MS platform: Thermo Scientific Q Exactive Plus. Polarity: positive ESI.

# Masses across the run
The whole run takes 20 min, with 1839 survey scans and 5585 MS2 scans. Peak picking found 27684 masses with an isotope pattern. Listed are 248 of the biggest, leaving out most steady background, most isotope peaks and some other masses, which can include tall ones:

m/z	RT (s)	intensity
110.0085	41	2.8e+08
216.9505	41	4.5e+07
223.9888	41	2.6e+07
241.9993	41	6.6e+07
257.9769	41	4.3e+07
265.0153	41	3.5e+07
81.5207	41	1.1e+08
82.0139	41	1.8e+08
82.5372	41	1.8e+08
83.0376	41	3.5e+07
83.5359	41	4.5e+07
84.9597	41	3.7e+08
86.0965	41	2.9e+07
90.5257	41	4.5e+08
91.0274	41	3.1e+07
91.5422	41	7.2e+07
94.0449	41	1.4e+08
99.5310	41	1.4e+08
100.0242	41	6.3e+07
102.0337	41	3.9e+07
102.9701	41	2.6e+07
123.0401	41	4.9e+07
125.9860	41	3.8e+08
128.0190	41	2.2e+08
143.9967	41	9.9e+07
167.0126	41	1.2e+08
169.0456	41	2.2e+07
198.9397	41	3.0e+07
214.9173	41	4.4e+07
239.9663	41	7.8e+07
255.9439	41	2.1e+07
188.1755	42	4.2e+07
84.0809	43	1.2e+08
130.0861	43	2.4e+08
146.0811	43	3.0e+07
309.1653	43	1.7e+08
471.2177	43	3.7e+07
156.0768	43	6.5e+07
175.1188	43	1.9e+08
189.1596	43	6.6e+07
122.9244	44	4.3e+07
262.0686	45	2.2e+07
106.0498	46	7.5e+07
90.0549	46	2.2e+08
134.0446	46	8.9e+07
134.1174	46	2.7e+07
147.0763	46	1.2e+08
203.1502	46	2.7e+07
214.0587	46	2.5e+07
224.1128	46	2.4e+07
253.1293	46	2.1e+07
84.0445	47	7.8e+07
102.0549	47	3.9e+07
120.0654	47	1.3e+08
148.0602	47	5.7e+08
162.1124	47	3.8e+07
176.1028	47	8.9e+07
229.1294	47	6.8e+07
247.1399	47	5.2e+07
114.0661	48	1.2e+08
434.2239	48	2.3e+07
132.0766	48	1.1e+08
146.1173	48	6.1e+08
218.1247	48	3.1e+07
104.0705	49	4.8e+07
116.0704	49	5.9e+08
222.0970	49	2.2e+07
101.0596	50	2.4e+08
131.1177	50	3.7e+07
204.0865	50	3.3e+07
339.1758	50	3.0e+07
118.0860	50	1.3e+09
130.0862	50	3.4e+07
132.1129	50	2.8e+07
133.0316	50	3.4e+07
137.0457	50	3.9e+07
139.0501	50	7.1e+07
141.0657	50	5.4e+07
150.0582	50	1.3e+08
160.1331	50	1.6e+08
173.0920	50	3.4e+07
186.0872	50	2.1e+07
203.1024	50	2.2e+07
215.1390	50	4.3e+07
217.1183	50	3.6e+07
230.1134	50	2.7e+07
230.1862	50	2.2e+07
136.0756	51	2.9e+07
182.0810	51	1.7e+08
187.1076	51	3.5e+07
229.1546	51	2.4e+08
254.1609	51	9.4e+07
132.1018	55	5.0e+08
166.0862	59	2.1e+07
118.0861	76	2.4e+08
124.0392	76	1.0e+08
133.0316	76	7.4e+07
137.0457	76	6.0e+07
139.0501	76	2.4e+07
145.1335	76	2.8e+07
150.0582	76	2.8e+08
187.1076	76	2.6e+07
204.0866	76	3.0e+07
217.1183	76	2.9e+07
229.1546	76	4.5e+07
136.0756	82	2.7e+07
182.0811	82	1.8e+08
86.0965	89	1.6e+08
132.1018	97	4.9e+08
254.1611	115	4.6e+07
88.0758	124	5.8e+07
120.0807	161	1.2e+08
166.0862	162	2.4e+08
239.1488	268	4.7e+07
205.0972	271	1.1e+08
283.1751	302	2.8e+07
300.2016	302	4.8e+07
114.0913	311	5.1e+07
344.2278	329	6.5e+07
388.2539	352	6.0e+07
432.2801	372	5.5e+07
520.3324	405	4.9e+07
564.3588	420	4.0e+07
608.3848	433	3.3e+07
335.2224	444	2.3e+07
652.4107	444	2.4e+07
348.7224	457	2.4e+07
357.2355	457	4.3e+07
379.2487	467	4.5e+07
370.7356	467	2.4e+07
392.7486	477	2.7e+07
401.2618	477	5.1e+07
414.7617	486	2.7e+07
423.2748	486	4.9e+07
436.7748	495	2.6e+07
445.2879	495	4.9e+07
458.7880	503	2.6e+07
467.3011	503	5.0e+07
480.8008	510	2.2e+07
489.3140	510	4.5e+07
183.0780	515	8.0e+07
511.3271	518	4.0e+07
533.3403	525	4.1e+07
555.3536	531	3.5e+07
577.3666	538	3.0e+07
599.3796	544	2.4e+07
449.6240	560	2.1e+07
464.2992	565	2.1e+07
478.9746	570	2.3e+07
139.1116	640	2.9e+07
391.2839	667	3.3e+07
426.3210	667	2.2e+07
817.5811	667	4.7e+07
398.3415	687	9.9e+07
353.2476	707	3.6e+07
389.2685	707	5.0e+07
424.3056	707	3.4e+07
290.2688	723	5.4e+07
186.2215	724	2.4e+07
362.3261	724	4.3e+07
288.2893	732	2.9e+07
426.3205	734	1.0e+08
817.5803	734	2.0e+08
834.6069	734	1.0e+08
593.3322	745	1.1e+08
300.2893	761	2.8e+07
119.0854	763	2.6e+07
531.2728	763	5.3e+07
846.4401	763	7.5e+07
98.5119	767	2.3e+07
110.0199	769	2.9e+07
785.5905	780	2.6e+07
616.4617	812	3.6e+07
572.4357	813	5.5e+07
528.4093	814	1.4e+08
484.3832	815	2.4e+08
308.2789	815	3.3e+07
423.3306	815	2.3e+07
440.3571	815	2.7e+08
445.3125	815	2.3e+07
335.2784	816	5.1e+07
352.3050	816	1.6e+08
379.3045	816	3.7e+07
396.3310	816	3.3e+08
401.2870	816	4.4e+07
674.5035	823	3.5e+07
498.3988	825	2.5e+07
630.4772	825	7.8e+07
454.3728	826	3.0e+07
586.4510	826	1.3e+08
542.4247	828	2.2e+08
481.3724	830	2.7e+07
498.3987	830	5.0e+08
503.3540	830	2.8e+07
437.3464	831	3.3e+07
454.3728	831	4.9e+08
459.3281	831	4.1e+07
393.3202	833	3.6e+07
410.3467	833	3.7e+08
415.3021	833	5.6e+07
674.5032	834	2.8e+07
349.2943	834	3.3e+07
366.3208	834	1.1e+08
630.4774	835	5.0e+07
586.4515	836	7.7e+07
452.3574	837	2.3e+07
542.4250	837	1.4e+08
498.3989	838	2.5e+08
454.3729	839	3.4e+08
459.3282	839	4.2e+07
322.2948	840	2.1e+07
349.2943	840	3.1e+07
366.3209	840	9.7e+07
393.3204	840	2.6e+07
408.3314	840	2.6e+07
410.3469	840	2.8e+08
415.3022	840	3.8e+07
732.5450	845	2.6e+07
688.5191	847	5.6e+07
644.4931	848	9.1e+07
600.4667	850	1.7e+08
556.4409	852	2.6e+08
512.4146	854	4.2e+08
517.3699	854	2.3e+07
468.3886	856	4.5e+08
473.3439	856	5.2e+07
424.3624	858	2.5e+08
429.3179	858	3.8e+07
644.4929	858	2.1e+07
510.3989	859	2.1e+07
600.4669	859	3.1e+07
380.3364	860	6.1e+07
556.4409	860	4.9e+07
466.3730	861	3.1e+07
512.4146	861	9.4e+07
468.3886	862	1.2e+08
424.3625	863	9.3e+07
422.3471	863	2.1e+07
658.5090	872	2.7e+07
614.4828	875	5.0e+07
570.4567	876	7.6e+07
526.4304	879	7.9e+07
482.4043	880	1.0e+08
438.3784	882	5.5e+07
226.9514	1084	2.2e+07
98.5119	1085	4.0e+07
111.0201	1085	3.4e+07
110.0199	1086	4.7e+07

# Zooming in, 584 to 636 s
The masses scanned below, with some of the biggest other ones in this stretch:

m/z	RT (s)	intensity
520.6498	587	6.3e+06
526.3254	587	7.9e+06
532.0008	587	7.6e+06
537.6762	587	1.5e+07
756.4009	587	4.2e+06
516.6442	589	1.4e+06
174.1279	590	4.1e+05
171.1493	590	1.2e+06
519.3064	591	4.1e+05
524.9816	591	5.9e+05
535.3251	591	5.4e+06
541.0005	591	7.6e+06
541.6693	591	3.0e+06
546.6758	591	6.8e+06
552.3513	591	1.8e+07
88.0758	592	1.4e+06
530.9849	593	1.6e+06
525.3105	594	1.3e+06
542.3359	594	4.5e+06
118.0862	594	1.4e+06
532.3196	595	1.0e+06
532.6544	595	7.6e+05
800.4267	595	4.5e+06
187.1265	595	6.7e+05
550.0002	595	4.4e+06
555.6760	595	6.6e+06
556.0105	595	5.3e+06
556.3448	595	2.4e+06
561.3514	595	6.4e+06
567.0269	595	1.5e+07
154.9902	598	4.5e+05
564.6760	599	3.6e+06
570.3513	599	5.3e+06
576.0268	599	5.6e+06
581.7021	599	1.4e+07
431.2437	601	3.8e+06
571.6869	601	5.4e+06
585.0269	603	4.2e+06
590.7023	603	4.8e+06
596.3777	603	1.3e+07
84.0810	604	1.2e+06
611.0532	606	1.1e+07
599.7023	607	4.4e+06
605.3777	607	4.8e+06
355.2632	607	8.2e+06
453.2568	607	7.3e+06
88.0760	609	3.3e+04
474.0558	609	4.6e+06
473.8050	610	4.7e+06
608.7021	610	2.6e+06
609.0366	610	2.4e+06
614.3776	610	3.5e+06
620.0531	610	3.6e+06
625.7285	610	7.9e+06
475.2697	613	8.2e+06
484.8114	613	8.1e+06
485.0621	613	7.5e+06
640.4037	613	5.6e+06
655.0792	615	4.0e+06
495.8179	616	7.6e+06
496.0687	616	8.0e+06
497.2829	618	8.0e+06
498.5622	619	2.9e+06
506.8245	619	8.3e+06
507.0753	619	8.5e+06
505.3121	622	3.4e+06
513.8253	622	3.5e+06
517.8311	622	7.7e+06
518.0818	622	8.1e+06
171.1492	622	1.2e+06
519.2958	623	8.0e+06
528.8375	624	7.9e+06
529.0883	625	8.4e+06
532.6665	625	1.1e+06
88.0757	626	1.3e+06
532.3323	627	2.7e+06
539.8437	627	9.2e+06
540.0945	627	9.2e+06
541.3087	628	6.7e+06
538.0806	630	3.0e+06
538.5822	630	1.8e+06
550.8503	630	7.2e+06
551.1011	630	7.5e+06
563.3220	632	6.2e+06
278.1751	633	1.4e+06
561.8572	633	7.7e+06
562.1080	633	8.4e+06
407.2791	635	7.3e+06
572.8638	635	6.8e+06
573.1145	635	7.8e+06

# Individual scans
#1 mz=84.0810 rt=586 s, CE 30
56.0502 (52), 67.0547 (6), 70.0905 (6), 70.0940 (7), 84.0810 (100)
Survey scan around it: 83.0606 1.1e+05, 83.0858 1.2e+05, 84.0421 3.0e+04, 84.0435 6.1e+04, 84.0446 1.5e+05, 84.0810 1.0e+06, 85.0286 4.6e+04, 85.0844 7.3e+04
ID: Ion formula C5H10N+; adduct and structure open.
Peak assignments:
56.0502 C3H6N+
67.0547 C5H7+
84.0810 C5H10N+ (precursor)
Ranked candidates for C5H9N [M+H]+:
0.33 Pentanenitrile, CCCCC#N
0.10 2-ethylidenecyclopropan-1-amine, CC=C1CC1N
0.04 1,2,3,6-Tetrahydropyridine, C1=CCNCC1
0.03 2-Methylbutyronitrile, CCC(C)C#N
0.50 other

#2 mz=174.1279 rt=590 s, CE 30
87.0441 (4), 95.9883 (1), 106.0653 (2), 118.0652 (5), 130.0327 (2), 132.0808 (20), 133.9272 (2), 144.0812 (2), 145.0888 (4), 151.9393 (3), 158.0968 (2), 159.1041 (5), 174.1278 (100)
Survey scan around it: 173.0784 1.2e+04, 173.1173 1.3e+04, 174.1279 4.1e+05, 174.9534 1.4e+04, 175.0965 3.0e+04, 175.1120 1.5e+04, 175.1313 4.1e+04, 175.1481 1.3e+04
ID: Likely 2,2,4-Trimethyl-1,2-dihydroquinoline, CC1=CC(C)(C)Nc2ccccc21 or a close isomer (C12H15N, [M+H]+). Class: Quinolines and derivatives.
Peak assignments:
106.0653 C7H8N+
118.0652 C8H8N+
132.0808 C9H10N+
144.0812 C10H10N+
145.0888 C10H11N+•
158.0968 C11H12N+
159.1041 C11H13N+•
174.1278 C12H16N+ (precursor)
Ranked candidates for C12H15N [M+H]+:
0.42 2,2,4-Trimethyl-1,2-dihydroquinoline, CC1=CC(C)(C)Nc2ccccc21
0.58 other

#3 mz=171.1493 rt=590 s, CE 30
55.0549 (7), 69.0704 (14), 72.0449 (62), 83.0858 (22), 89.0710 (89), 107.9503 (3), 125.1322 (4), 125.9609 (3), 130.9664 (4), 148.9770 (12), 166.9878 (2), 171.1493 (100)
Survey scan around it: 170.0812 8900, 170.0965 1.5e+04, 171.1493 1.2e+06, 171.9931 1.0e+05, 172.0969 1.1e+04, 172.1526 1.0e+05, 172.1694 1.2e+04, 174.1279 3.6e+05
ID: C9H19N2O+; most likely C9H18N2O as [M+H]+. No structure assigned.
Peak assignments:
55.0549 C4H7+
69.0704 C5H9+
72.0449 C3H6NO+
83.0858 C6H11+
89.0710 C3H9N2O+
171.1493 C9H19N2O+ (precursor)
Ranked candidates for C9H18N2O [M+H]+:
0.28 3-Cyclohexyl-1,1-dimethylurea, CN(C)C(=O)NC1CCCCC1
0.72 other

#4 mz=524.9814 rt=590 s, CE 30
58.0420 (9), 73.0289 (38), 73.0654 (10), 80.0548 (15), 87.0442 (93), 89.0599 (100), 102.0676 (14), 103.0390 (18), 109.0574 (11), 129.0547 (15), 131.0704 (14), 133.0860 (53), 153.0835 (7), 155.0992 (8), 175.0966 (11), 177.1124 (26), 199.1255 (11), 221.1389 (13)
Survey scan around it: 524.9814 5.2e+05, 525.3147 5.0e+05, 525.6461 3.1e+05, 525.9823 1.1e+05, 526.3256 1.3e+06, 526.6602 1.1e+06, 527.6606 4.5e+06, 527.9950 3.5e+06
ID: Low-mass fragments fit 131.0704 C6H11O3+, 129.0547 C6H9O3+, 103.0390 C4H7O3+, 89.0599 C4H9O2+, 87.0442 C4H7O2+, 73.0654 C4H9O+, 73.0289 C3H5O2+. The spectrum may be mixed.

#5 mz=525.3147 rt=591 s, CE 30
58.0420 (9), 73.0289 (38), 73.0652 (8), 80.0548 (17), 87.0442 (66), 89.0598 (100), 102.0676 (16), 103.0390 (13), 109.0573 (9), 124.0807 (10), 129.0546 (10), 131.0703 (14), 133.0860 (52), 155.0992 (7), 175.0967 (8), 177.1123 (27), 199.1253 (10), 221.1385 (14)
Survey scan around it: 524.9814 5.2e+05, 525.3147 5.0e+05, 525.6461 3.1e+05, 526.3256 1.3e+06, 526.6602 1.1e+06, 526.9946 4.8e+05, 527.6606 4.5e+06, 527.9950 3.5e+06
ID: Low-mass fragments fit 131.0703 C6H11O3+, 129.0546 C6H9O3+, 103.0390 C4H7O3+, 89.0598 C4H9O2+, 87.0442 C4H7O2+, 73.0652 C4H9O+, 73.0289 C3H5O2+. The spectrum may be mixed.

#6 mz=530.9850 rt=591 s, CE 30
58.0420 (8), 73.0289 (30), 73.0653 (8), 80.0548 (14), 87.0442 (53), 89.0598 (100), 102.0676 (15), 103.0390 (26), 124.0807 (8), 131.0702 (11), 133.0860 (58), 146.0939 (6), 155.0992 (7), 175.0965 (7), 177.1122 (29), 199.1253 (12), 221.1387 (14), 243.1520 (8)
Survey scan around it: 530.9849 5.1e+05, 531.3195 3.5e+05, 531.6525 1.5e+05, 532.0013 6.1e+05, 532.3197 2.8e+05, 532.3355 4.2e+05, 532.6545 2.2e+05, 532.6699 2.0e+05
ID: Low-mass fragments fit 131.0702 C6H11O3+, 103.0390 C4H7O3+, 89.0598 C4H9O2+, 87.0442 C4H7O2+, 73.0653 C4H9O+, 73.0289 C3H5O2+. The spectrum may be mixed.

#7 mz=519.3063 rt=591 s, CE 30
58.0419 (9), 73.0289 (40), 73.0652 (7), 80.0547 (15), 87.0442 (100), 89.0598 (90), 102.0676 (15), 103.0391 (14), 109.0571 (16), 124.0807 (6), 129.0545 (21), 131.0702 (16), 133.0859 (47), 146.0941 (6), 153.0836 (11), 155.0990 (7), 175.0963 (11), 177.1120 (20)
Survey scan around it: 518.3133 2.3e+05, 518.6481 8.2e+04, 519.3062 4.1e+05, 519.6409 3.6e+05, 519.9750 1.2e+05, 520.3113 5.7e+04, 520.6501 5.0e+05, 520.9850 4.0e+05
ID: Tentative composition C28H43N2O7+. This spectrum alone may not be enough to confirm it. The spectrum may be mixed.
Peak assignments:
73.0289 C3H5O2+
73.0652 C4H9O+
87.0442 C4H7O2+
103.0391 C4H7O3+
129.0545 C6H9O3+
131.0702 C6H11O3+
175.0963 C8H15O4+
Ranked candidates for C28H42N2O7 [M+H]+:
0.14 CC(C)(c1ccc(OCC(O)CO)cc1)c1ccc(OCC(O)COC(=O)NCCCCCCN)cc1 (in silico)
0.86 other

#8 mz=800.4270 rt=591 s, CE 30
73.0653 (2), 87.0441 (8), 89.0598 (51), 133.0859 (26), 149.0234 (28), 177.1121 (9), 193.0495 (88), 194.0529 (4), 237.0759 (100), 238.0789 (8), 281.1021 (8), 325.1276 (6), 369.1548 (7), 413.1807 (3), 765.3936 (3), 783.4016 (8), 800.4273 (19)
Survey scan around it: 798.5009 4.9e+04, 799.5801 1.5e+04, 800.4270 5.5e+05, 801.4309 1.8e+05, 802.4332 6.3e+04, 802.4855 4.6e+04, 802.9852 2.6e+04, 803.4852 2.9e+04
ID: Tentative composition C36H66NO18+.
Peak assignments:
87.0441 C4H7O2+
89.0598 C4H9O2+
149.0234 C8H5O3+
177.1121 C8H17O4+
193.0495 C10H9O4+
237.0759 C12H13O5+
281.1021 C14H17O6+
325.1276 C16H21O7+
369.1548 C18H25O8+
783.4016 C36H63O18+
800.4273 C36H66NO18+ (precursor)

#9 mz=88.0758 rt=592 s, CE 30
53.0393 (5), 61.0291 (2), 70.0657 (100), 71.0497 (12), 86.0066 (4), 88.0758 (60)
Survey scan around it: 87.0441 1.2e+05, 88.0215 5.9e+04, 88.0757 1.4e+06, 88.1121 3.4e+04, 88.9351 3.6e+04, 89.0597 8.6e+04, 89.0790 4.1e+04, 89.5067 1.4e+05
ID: C4H10NO+; most likely C4H9NO as [M+H]+. No structure assigned.
Peak assignments:
53.0393 C4H5+
70.0657 C4H8N+
71.0497 C4H7O+
88.0758 C4H10NO+ (precursor)
Ranked candidates for C4H9NO [M+H]+:
0.13 3-iminobutan-2-ol, CC(=N)C(C)O
0.08 4-iminobutan-2-ol, CC(O)CC=N
0.05 4-iminobutan-1-ol, N=CCCCO
0.74 other

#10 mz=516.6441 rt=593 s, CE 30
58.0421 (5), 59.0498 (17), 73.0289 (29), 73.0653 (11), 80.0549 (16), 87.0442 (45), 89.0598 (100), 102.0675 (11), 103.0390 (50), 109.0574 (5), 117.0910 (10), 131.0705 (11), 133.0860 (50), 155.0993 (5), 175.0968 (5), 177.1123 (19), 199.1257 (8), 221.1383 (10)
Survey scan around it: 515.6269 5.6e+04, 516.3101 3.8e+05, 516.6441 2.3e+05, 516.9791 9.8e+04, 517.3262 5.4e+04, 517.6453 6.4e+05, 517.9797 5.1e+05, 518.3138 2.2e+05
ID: Low-mass fragments fit 131.0705 C6H11O3+, 117.0910 C6H13O2+, 103.0390 C4H7O3+, 89.0598 C4H9O2+, 87.0442 C4H7O2+, 73.0653 C4H9O+, 73.0289 C3H5O2+, 59.0498 C3H7O+. The spectrum may be mixed.

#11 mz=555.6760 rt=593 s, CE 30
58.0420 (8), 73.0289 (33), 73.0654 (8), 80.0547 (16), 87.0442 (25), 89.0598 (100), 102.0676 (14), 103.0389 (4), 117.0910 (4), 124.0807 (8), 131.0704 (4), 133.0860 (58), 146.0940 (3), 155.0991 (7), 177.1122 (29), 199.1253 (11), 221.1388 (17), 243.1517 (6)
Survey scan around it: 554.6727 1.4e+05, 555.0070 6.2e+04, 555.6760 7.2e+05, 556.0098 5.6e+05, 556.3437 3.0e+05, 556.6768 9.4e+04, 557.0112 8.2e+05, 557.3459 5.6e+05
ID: Reads as multiply charged ion. This ion alone may not settle the call. The spectrum may be mixed.

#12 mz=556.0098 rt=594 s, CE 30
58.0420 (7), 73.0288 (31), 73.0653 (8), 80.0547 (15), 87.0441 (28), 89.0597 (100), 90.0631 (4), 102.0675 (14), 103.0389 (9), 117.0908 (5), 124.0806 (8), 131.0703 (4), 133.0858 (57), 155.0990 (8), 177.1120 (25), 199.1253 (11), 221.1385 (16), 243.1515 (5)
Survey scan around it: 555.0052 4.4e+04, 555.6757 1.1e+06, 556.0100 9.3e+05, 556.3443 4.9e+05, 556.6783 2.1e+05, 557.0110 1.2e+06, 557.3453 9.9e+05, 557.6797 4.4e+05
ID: Low-mass fragments fit 103.0389 C4H7O3+, 89.0597 C4H9O2+, 87.0441 C4H7O2+, 73.0653 C4H9O+, 73.0288 C3H5O2+. The spectrum may be mixed.

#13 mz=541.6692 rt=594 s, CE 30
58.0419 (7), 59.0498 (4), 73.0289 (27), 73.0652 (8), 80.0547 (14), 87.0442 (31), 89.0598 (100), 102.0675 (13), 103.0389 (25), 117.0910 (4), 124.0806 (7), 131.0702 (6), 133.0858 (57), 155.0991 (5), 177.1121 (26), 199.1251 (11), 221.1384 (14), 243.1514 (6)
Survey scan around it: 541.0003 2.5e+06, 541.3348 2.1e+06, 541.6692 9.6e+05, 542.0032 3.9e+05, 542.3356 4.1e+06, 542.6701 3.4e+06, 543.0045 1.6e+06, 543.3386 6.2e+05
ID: Low-mass fragments fit 131.0702 C6H11O3+, 103.0389 C4H7O3+, 89.0598 C4H9O2+, 87.0442 C4H7O2+, 73.0652 C4H9O+, 73.0289 C3H5O2+. The spectrum may be mixed.

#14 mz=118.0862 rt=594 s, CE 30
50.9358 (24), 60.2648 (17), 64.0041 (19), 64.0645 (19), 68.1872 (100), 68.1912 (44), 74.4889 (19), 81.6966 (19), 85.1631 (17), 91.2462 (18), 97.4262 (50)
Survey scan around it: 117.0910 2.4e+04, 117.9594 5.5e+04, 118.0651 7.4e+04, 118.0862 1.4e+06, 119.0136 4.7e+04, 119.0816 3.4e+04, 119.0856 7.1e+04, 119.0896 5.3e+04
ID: Ion formula C5H12NO2+; adduct and structure open. Some main peaks are unassigned, so the spectrum may be mixed.

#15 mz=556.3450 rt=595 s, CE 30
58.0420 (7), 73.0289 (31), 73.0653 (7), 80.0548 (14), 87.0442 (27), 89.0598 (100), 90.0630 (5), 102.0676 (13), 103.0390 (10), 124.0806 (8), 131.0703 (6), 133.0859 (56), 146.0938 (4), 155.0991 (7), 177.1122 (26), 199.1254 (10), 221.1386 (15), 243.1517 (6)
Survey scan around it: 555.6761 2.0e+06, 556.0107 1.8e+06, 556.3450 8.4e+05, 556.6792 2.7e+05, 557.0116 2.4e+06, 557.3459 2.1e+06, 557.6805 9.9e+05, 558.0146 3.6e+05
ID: Low-mass fragments fit 131.0703 C6H11O3+, 103.0390 C4H7O3+, 89.0598 C4H9O2+, 87.0442 C4H7O2+, 73.0653 C4H9O+, 73.0289 C3H5O2+. The spectrum may be mixed.

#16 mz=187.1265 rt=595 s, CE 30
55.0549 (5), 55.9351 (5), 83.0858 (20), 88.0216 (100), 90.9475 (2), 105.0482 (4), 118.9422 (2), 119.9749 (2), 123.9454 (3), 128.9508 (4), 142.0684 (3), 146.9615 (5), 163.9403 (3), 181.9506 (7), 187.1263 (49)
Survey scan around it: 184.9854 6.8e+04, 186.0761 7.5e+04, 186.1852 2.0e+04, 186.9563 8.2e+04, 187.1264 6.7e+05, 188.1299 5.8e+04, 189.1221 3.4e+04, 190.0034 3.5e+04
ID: [M+H]+ of C9H18N2S; a weak lead is 3-cyclohexyl-1,1-dimethylthiourea, CN(C)C(=S)NC1CCCCC1 or something close to it.
Peak assignments:
55.0549 C4H7+
83.0858 C6H11+
88.0216 C3H6NS+
187.1263 C9H19N2S+ (precursor)
Ranked candidates for C9H18N2S [M+H]+:
0.47 3-cyclohexyl-1,1-dimethylthiourea, CN(C)C(=S)NC1CCCCC1
0.53 other

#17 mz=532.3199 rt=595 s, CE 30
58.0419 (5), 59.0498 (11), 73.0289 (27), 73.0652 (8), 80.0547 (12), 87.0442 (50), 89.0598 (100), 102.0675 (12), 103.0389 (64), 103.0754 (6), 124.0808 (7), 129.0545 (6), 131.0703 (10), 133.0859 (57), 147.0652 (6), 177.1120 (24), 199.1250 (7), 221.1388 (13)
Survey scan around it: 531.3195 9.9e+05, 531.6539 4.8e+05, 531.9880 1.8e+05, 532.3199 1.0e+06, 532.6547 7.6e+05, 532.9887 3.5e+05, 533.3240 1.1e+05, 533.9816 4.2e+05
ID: Low-mass fragments fit 147.0652 C6H11O4+, 131.0703 C6H11O3+, 129.0545 C6H9O3+, 103.0754 C5H11O2+, 103.0389 C4H7O3+, 89.0598 C4H9O2+, 87.0442 C4H7O2+, 73.0652 C4H9O+, 73.0289 C3H5O2+, 59.0498 C3H7O+. The spectrum may be mixed.

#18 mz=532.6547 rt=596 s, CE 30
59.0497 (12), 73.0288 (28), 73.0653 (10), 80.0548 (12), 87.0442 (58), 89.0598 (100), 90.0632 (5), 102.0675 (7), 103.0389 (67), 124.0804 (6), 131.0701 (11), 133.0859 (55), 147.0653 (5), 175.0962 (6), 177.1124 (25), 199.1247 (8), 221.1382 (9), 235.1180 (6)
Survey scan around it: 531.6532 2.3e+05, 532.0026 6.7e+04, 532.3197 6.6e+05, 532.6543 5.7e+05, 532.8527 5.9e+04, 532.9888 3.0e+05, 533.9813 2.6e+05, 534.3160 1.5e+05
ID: Low-mass fragments fit 147.0653 C6H11O4+, 131.0701 C6H11O3+, 103.0389 C4H7O3+, 89.0598 C4H9O2+, 87.0442 C4H7O2+, 73.0653 C4H9O+, 73.0288 C3H5O2+, 59.0497 C3H7O+. The spectrum may be mixed.

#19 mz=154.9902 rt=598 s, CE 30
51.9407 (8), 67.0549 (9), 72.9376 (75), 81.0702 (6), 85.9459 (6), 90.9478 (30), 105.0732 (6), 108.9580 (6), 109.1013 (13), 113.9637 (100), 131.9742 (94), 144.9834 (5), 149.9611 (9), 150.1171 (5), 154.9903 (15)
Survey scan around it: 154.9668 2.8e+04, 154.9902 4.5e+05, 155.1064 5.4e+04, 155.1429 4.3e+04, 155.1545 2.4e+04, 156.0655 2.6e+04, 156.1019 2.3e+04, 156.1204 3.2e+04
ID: Reads as inorganic or metal-containing ion.

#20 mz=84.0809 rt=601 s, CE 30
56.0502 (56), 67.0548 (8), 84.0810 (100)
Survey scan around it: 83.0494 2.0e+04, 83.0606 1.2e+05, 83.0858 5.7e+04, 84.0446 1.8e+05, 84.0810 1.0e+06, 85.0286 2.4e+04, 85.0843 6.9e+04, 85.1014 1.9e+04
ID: C5H10N+; most likely C5H9N as [M+H]+. No structure assigned.
Peak assignments:
56.0502 C3H6N+
67.0548 C5H7+
84.0810 C5H10N+ (precursor)
Ranked candidates for C5H11NO [M+H-H2O]+:
0.18 Prolinol, OCC1CCCN1
0.82 other

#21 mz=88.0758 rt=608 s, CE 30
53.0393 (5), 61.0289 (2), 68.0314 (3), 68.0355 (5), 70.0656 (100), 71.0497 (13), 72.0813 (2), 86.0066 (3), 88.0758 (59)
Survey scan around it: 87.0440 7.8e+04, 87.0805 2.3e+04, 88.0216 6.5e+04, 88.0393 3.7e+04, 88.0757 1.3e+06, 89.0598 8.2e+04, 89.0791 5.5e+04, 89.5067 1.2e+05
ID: C4H10NO+; most likely C4H9NO as [M+H]+. No structure assigned.
Peak assignments:
53.0393 C4H5+
70.0656 C4H8N+
71.0497 C4H7O+
88.0758 C4H10NO+ (precursor)
Ranked candidates for C4H9NO [M+H]+:
0.13 3-iminobutan-2-ol, CC(=N)C(C)O
0.08 4-iminobutan-2-ol, CC(O)CC=N
0.05 4-iminobutan-1-ol, N=CCCCO
0.74 other

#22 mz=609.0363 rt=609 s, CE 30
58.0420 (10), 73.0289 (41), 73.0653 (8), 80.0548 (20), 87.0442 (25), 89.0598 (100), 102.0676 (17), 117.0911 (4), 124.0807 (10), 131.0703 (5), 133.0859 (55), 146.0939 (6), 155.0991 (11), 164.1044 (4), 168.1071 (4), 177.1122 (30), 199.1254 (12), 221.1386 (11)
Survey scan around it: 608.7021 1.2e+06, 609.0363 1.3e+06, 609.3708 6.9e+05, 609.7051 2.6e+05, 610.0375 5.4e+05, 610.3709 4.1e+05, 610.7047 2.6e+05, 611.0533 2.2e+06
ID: Low-mass fragments fit 89.0598 C4H9O2+, 87.0442 C4H7O2+, 73.0653 C4H9O+, 73.0289 C3H5O2+. The spectrum may be mixed.

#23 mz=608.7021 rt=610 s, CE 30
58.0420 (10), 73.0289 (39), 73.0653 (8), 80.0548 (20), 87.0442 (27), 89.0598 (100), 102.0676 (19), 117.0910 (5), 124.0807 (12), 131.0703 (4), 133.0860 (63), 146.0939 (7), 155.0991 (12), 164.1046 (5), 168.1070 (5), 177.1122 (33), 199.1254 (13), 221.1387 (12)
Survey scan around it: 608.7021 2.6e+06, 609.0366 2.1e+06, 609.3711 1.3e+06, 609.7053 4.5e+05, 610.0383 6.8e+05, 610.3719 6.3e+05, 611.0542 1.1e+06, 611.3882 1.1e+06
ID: Low-mass fragments fit 117.0910 C6H13O2+, 89.0598 C4H9O2+, 87.0442 C4H7O2+, 73.0653 C4H9O+, 73.0289 C3H5O2+. The spectrum may be mixed.

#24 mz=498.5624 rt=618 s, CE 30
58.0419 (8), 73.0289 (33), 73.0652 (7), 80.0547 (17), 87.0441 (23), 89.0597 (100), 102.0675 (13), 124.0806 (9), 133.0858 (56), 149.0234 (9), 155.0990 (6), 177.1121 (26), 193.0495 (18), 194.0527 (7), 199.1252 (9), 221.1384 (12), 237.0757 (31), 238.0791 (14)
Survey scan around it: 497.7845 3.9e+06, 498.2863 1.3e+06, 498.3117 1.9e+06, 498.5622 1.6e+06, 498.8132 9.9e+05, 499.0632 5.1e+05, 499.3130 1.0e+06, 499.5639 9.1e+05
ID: Low-mass fragments fit 89.0597 C4H9O2+, 87.0441 C4H7O2+, 73.0652 C4H9O+, 73.0289 C3H5O2+. The spectrum may be mixed.

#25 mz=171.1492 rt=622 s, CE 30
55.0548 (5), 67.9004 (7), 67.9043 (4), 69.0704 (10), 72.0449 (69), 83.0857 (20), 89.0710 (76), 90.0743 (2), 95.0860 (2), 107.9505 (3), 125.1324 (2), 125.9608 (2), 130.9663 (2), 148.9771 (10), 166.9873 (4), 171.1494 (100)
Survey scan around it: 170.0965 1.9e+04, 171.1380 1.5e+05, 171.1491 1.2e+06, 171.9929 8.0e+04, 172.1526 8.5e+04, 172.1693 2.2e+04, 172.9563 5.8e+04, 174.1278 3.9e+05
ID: C9H19N2O+; most likely C9H18N2O as [M+H]+. No structure assigned.
Peak assignments:
55.0548 C4H7+
69.0704 C5H9+
72.0449 C3H6NO+
83.0857 C6H11+
89.0710 C3H9N2O+
171.1494 C9H19N2O+ (precursor)
Ranked candidates for C9H18N2O [M+H]+:
0.28 3-Cyclohexyl-1,1-dimethylurea, CN(C)C(=O)NC1CCCCC1
0.72 other

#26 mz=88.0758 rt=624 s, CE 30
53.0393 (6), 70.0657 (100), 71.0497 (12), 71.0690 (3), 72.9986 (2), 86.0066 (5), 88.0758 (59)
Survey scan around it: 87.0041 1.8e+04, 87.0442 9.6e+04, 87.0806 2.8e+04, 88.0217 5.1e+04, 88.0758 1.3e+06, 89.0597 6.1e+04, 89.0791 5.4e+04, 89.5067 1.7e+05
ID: Ion formula C4H10NO+; adduct and structure open. May be an in-source fragment.
Peak assignments:
53.0393 C4H5+
70.0657 C4H8N+
71.0497 C4H7O+
88.0758 C4H10NO+ (precursor)

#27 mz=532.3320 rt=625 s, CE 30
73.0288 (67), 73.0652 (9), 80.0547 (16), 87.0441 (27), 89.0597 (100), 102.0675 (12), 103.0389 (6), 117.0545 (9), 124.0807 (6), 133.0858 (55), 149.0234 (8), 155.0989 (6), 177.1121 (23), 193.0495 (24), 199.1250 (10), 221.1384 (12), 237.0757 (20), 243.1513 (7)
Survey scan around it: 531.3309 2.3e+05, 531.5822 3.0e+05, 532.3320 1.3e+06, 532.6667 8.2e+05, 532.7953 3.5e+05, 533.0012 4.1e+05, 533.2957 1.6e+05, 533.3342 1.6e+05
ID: Tentative composition C23H50NO12+. The spectrum may be mixed.
Peak assignments:
73.0288 C3H5O2+
73.0652 C4H9O+
87.0441 C4H7O2+
89.0597 C4H9O2+
103.0389 C4H7O3+
117.0545 C5H9O3+
149.0234 C8H5O3+
177.1121 C8H17O4+
193.0495 C10H9O4+
221.1384 C10H21O5+
237.0757 C12H13O5+
Ranked candidates for C23H46O12 [M+NH4]+:
0.09 CCOC(=O)CCOCCOCCOCCOCCOCCOCCOCCOCCOCCO
0.09 OCCOCCOCCOCCOCCOCCOCCOCCOCCOCCOCC1CO1
0.04 O=CCCOCCOCCOCCOCCOCCOCCOCCOCCOCCOCCO (in silico)
0.78 other

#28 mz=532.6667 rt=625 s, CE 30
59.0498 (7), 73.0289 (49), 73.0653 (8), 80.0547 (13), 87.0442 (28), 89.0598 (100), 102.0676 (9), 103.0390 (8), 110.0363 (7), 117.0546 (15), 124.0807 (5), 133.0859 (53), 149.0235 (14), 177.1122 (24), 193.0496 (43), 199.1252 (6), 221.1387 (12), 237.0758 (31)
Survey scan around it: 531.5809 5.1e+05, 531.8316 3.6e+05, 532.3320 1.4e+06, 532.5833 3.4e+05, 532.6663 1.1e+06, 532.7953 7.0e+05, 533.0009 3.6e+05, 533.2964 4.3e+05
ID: Low-mass fragments fit 117.0546 C5H9O3+, 103.0390 C4H7O3+, 89.0598 C4H9O2+, 87.0442 C4H7O2+, 73.0653 C4H9O+, 73.0289 C3H5O2+, 59.0498 C3H7O+. The spectrum may be mixed.

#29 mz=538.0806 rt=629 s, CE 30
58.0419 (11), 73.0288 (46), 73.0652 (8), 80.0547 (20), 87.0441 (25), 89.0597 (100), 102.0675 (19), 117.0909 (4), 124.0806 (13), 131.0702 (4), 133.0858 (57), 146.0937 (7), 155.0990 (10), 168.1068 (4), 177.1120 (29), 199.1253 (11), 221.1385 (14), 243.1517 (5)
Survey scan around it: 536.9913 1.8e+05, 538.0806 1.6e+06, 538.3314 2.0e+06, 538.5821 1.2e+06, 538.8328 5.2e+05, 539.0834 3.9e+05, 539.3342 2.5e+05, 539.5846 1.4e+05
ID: Low-mass fragments fit 89.0597 C4H9O2+, 87.0441 C4H7O2+, 73.0652 C4H9O+, 73.0288 C3H5O2+. Tentative formulas, best first: C15H25NO18P+ 0.17. The spectrum may be mixed.

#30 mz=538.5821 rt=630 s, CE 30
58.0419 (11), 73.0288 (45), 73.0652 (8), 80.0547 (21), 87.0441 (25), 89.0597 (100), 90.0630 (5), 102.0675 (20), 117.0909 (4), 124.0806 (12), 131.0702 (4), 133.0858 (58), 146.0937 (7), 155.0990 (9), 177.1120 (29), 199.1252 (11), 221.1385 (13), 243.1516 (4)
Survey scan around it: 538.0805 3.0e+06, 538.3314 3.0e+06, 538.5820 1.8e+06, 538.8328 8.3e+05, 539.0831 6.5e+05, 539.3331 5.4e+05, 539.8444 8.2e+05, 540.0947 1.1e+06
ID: Low-mass fragments fit 89.0597 C4H9O2+, 87.0441 C4H7O2+, 73.0652 C4H9O+, 73.0288 C3H5O2+. The spectrum may be mixed.

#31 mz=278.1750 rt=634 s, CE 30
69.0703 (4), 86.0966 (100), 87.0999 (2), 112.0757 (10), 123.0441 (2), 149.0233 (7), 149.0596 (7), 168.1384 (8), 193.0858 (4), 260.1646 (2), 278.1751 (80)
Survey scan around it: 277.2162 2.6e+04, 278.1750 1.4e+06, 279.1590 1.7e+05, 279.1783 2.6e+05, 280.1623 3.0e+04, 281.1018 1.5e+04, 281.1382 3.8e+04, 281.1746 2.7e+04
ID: [M+H]+ of C16H23NO3, probably O=C(CCCCc1ccc(O)c(O)c1)N1CCCCC1. Class: Piperidines.
Peak assignments:
86.0966 C5H12N+ (*N1CCCCC1)
112.0757 C6H10NO+ (*C(=O)N1CCCCC1)
149.0233 C8H5O3+
149.0596 C9H9O2+
168.1384 C10H18NO+ (*CCCCC(=O)N1CCCCC1)
193.0858 C11H13O3+ (*C(=O)CCCCc1ccc(O)c(O)c1)
278.1751 C16H24NO3+ (precursor)
Ranked candidates for C16H23NO3 [M+H]+:
0.80 O=C(CCCCc1ccc(O)c(O)c1)N1CCCCC1
0.20 other

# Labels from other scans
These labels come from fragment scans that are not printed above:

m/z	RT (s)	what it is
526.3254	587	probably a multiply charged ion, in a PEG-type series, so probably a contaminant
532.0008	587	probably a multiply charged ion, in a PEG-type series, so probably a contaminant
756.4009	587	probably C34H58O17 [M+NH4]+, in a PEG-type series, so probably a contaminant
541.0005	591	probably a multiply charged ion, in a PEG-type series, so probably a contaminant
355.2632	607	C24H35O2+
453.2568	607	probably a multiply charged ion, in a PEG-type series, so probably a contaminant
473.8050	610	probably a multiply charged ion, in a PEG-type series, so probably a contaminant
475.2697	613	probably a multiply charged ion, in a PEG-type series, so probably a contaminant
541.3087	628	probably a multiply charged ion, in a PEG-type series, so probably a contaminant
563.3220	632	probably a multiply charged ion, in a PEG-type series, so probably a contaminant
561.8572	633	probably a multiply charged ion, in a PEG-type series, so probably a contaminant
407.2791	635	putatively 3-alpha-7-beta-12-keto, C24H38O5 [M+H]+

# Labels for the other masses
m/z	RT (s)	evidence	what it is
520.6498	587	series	probably a PEG-type polymer or detergent, in a series with steps of C2H4O
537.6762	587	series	probably a PEG-type polymer or detergent, in a series with steps of C2H4O
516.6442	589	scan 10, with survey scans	probably an isotope peak of 516.3099
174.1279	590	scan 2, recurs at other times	likely 2,2,4-Trimethyl-1,2-dihydroquinoline or an isomer, C12H15N [M+H]+, usually a lab contaminant (perhaps background, or a peak's tail)
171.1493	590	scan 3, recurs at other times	probably C9H18N2O [M+H]+ (perhaps background, or a peak's tail)
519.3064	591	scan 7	tentatively C28H43N2O7+ (the spectrum may be mixed)
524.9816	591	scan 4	not assigned
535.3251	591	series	probably a PEG-type polymer or detergent, in a series with steps of C2H4O
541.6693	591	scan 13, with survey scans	probably an isotope peak of 541.0005
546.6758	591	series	probably a PEG-type polymer or detergent, in a series with steps of C2H4O
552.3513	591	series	probably a PEG-type polymer or detergent, in a series with steps of C2H4O
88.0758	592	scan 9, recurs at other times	probably C4H9NO [M+H]+ (perhaps background, or a peak's tail)
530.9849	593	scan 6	not assigned
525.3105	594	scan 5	not assigned
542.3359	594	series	probably a PEG-type polymer or detergent, in a series with steps of C2H4O
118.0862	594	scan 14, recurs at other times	probably C5H12NO2+ (the spectrum may be mixed) (perhaps background, or a peak's tail)
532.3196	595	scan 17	not assigned
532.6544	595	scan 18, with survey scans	probably an isotope peak of 532.3196
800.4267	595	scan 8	tentatively C36H66NO18+, in a PEG-type series, so probably a contaminant
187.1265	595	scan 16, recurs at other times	tentatively 3-cyclohexyl-1,1-dimethylthiourea or an isomer, C9H18N2S [M+H]+ (perhaps background, or a peak's tail)
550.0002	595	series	probably a PEG-type polymer or detergent, in a series with steps of C2H4O
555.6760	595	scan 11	probably a multiply charged ion, in a PEG-type series, so probably a contaminant
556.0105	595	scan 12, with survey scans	probably an isotope peak of 555.6760
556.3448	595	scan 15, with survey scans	probably an isotope peak of 555.6760
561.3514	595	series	probably a PEG-type polymer or detergent, in a series with steps of C2H4O
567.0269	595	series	probably a PEG-type polymer or detergent, in a series with steps of C2H4O
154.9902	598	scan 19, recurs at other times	probably an inorganic or metal-containing ion (perhaps background, or a peak's tail)
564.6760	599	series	probably a PEG-type polymer or detergent, in a series with steps of C2H4O
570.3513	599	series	probably a PEG-type polymer or detergent, in a series with steps of C2H4O
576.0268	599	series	probably a PEG-type polymer or detergent, in a series with steps of C2H4O
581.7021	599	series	probably a PEG-type polymer or detergent, in a series with steps of C2H4O
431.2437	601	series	probably a PEG-type polymer or detergent, in a series with steps of C2H4O
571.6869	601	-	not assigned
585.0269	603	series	probably a PEG-type polymer or detergent, in a series with steps of C2H4O
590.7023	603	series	probably a PEG-type polymer or detergent, in a series with steps of C2H4O
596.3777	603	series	probably a PEG-type polymer or detergent, in a series with steps of C2H4O
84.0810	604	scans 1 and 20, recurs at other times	probably C5H9N [M+H]+ (perhaps background, or a peak's tail)
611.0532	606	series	probably a PEG-type polymer or detergent, in a series with steps of C2H4O
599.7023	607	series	probably a PEG-type polymer or detergent, in a series with steps of C2H4O
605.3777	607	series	probably a PEG-type polymer or detergent, in a series with steps of C2H4O
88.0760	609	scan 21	probably C4H9NO [M+H]+
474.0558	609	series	probably a PEG-type polymer or detergent, in a series with steps of C2H4O
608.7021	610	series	probably a PEG-type polymer or detergent, in a series with steps of C2H4O
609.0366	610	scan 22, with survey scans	probably an isotope peak of 608.7021
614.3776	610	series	probably a PEG-type polymer or detergent, in a series with steps of C2H4O
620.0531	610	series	probably a PEG-type polymer or detergent, in a series with steps of C2H4O
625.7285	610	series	probably a PEG-type polymer or detergent, in a series with steps of C2H4O
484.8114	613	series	probably a PEG-type polymer or detergent, in a series with steps of C2H4O
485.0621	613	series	probably a PEG-type polymer or detergent, in a series with steps of C2H4O
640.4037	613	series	probably a PEG-type polymer or detergent, in a series with steps of C2H4O
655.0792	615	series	probably a PEG-type polymer or detergent, in a series with steps of C2H4O
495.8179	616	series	probably a PEG-type polymer or detergent, in a series with steps of C2H4O
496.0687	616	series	probably a PEG-type polymer or detergent, in a series with steps of C2H4O
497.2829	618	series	probably a PEG-type polymer or detergent, in a series with steps of C2H4O
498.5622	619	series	probably a PEG-type polymer or detergent, in a series with steps of C2H4O
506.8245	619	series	probably a PEG-type polymer or detergent, in a series with steps of C2H4O
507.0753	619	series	probably a PEG-type polymer or detergent, in a series with steps of C2H4O
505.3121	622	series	probably a PEG-type polymer or detergent, in a series with steps of C2H4O
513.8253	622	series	probably a PEG-type polymer or detergent, in a series with steps of C2H4O
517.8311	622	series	probably a PEG-type polymer or detergent, in a series with steps of C2H4O
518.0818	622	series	probably a PEG-type polymer or detergent, in a series with steps of C2H4O
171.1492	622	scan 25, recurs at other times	probably C9H18N2O [M+H]+ (perhaps background, or a peak's tail)
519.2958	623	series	probably a PEG-type polymer or detergent, in a series with steps of C2H4O
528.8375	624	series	probably a PEG-type polymer or detergent, in a series with steps of C2H4O
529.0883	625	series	probably a PEG-type polymer or detergent, in a series with steps of C2H4O
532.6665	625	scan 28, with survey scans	probably an isotope peak of 532.3323
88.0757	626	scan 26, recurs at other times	C4H10NO+ (perhaps background, or a peak's tail)
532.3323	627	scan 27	tentatively C23H50NO12+ (the spectrum may be mixed)
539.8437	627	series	probably a PEG-type polymer or detergent, in a series with steps of C2H4O
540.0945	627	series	probably a PEG-type polymer or detergent, in a series with steps of C2H4O
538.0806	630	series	probably a PEG-type polymer or detergent, in a series with steps of C2H4O
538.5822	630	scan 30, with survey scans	probably an isotope peak of 538.0806
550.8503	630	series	probably a PEG-type polymer or detergent, in a series with steps of C2H4O
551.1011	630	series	probably a PEG-type polymer or detergent, in a series with steps of C2H4O
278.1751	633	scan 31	likely O=C(CCCCc1ccc(O)c(O)c1)N1CCCCC1, C16H23NO3 [M+H]+
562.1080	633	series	probably a PEG-type polymer or detergent, in a series with steps of C2H4O
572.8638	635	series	probably a PEG-type polymer or detergent, in a series with steps of C2H4O
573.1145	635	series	probably a PEG-type polymer or detergent, in a series with steps of C2H4O